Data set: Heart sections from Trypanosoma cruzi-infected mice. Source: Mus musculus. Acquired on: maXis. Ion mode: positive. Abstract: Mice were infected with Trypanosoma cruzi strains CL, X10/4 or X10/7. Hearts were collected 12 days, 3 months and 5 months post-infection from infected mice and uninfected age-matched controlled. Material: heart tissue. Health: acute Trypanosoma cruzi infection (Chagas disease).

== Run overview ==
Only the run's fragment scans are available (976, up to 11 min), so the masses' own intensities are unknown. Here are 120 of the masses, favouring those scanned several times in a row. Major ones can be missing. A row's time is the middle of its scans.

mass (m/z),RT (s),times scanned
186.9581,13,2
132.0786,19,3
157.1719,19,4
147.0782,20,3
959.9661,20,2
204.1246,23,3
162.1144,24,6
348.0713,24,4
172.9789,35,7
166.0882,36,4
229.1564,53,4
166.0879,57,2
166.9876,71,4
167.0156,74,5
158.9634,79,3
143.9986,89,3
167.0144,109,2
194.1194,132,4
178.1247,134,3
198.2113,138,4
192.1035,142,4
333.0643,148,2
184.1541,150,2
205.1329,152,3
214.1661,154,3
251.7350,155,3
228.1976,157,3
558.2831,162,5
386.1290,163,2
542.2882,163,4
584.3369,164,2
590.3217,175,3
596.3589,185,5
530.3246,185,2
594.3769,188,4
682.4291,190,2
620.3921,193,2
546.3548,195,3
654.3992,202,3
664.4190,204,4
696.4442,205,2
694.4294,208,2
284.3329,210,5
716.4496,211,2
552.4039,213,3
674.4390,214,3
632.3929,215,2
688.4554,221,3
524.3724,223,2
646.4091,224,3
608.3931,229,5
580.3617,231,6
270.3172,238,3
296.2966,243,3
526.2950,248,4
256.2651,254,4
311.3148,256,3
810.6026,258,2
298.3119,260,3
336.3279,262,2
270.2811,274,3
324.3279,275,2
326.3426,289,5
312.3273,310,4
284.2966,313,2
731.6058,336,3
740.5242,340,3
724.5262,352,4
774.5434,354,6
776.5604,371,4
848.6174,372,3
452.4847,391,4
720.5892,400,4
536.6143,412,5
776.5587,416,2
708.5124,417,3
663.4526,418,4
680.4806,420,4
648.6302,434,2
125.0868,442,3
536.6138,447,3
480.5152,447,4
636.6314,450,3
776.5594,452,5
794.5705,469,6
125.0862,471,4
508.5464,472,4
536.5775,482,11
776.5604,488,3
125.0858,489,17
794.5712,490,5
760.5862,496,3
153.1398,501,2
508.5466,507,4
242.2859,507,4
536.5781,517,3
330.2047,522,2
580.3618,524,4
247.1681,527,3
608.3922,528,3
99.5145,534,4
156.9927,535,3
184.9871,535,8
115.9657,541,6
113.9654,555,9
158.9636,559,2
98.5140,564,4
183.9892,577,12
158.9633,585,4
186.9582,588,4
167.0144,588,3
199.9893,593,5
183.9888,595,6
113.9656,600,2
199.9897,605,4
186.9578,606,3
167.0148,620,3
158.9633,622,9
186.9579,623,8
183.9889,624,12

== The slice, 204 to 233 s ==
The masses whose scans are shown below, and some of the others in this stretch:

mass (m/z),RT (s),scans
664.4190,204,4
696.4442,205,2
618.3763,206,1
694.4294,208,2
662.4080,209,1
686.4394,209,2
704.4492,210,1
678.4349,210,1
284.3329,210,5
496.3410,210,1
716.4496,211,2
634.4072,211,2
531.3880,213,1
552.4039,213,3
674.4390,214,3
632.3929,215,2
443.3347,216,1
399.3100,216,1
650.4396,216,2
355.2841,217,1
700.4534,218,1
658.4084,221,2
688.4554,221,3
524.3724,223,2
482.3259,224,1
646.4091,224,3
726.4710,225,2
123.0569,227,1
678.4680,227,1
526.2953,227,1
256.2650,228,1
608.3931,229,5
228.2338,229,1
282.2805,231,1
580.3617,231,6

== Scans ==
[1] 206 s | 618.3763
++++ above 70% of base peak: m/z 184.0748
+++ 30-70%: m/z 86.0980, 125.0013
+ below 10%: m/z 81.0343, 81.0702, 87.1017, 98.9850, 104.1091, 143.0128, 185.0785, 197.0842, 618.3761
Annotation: Ion formula probably C31H57NO9P+.

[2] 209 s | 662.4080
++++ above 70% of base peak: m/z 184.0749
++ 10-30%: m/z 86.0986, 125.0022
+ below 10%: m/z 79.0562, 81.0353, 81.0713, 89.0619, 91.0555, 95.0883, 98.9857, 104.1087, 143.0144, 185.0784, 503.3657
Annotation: Ion formula probably C33H61NO10P+.

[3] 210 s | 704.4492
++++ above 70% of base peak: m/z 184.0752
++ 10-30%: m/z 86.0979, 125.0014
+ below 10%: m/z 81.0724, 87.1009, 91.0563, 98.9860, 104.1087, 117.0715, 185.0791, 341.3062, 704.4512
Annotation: A weak lead: PC 28:3;O2, C36H66NO10P, [M+H]+.

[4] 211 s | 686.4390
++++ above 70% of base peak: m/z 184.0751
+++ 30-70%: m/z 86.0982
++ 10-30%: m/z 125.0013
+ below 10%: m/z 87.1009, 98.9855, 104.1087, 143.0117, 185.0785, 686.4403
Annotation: Comes out with scan 3, and together they fit one molecule, C36H66NO10P, as [M+H]+ there and [M+H-H2O]+ here. So this ion is probably C36H65NO9P+.

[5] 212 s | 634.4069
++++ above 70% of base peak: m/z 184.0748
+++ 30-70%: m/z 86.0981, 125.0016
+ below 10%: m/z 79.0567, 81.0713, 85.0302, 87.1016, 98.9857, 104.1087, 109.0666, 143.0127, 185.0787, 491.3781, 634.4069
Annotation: Ion formula probably C32H61NO9P+. This ion alone may not settle the call.

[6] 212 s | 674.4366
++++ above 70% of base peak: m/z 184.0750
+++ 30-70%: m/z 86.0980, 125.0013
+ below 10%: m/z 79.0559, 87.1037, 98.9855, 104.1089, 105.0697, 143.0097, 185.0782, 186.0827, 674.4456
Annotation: Ion formula probably C35H65NO9P+. Likely class: Glycerophospholipids.

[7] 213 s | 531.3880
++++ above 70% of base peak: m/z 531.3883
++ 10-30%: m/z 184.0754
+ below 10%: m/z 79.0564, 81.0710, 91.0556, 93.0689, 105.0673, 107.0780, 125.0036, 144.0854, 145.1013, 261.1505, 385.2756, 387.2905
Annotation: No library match. Formula: undetermined. Small ions: 145.1013 C11H13+, 91.0556 C7H7+, 81.0710 C6H9+.

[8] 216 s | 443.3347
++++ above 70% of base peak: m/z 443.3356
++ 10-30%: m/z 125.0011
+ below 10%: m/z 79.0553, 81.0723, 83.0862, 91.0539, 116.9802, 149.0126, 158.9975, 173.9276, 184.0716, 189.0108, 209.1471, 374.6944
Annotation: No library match. Formula: undetermined. Small ions: 91.0539 C7H7+, 83.0862 C6H11+, 79.0553 C6H7+.

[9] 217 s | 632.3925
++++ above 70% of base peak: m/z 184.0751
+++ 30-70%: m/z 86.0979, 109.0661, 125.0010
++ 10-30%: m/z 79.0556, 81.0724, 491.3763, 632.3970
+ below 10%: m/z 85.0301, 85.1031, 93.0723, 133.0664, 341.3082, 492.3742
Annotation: Peaks explained: 491.3763 C30H51O5+, 109.0661 C7H9O+, 79.0556 C6H7+. Ion formula probably C32H59NO9P+. Likely class: Glycerophospholipids.

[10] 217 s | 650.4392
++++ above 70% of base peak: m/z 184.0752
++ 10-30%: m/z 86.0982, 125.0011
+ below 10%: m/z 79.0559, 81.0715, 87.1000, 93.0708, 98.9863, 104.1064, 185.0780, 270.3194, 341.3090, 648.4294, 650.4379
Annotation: A weak lead: PC 25:1;O, C33H65NO9P, [M]+.

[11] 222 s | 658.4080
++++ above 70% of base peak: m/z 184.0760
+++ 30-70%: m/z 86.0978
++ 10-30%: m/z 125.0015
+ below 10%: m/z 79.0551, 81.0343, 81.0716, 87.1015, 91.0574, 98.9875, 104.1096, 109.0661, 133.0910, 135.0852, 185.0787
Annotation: Ion formula probably C32H62NNaO9P+. This ion alone may not settle the call.

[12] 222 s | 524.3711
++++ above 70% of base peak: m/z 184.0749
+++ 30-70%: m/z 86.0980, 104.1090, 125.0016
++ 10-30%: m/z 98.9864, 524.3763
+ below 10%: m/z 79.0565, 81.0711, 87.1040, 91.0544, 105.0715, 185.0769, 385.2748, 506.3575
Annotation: Ion formula C26H55NO7P+; adduct and structure open. This scan alone may not settle the call.

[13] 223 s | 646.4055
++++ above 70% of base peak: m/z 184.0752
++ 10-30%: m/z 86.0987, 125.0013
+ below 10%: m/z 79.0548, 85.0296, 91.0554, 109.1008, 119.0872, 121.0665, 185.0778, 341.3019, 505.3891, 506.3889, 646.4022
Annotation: Peaks explained: 505.3891 C31H53O5+, 109.1008 C8H13+, 85.0296 C4H5O2+. Ion formula probably C33H61NO9P+. Likely class: Glycerophospholipids.

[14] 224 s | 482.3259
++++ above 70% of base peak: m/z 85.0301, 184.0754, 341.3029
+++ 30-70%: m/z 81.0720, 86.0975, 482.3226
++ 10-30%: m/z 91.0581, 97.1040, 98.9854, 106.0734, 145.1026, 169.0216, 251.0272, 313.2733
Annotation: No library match. Formula: undetermined. Small ions: 145.1026 C11H13+, 86.0975 C5H12N+.

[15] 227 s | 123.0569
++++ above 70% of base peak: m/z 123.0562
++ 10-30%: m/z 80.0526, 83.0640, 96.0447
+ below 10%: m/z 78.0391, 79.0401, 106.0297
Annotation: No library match. Formula: undetermined. Precursor loses NH3 to 106.0297.

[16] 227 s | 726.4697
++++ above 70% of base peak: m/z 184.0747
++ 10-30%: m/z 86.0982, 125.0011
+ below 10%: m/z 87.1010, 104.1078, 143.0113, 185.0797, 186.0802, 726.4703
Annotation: Ion formula probably C39H69NO9P+. This ion alone may not settle the call.

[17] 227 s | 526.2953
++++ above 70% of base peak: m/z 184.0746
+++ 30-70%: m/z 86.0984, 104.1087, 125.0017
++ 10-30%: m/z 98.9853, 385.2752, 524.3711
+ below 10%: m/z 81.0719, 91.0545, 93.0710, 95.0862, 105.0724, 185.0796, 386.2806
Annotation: Ion formula C27H45NO7P+; adduct and structure open. This scan alone may not settle the call.

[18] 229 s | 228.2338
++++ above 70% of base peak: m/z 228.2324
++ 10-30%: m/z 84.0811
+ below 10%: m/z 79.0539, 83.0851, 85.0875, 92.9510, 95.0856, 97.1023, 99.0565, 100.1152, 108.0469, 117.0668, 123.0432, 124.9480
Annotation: Ion formula C14H30NO+; adduct and structure open. This scan alone may not settle the call.

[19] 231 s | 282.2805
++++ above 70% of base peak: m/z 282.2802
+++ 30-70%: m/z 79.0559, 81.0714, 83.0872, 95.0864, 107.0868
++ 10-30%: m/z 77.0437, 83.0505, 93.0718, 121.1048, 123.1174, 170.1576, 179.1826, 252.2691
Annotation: Ion formula probably C18H36NO+. This scan alone may not settle the call. Much of the strong signal is not assigned to this ion.

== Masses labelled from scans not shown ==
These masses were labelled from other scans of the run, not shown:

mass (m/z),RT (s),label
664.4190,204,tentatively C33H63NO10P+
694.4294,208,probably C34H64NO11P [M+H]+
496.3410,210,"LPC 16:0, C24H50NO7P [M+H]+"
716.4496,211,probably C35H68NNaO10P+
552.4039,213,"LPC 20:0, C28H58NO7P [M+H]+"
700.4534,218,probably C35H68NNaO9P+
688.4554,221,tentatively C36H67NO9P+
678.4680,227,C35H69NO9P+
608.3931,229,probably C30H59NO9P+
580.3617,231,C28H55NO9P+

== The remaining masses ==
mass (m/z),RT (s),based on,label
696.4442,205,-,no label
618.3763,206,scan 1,tentatively C31H57NO9P+
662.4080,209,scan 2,tentatively C33H61NO10P+
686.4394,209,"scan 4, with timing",probably [M+H-H2O]+ of the molecule that gives 704.4492 (tentatively PC 28:3;O2)
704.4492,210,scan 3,"tentatively PC 28:3;O2, C36H66NO10P [M+H]+"
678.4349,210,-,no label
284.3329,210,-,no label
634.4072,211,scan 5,tentatively C32H61NO9P+
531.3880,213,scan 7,no label
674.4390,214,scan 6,tentatively C35H65NO9P+
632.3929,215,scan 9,tentatively C32H59NO9P+
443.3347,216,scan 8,no label
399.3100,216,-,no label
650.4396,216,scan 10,"tentatively PC 25:1;O, C33H65NO9P [M]+"
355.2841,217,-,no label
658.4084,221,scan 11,tentatively C32H62NNaO9P+
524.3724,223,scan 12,probably C26H55NO7P+
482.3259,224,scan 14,no label
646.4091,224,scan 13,tentatively C33H61NO9P+
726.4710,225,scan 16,tentatively C39H69NO9P+
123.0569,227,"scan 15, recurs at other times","no label (perhaps background, or a peak's tail)"
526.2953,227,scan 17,probably C27H45NO7P+
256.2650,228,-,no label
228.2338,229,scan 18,probably C14H30NO+
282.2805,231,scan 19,tentatively C18H36NO+ (the spectrum may be mixed)

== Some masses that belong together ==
- At 210 s, 2 masses probably come from one molecule, tentatively PC 28:3;O2 (C36H66NO10P): 704.4492 [M+H]+ and 686.4394 [M+H-H2O]+.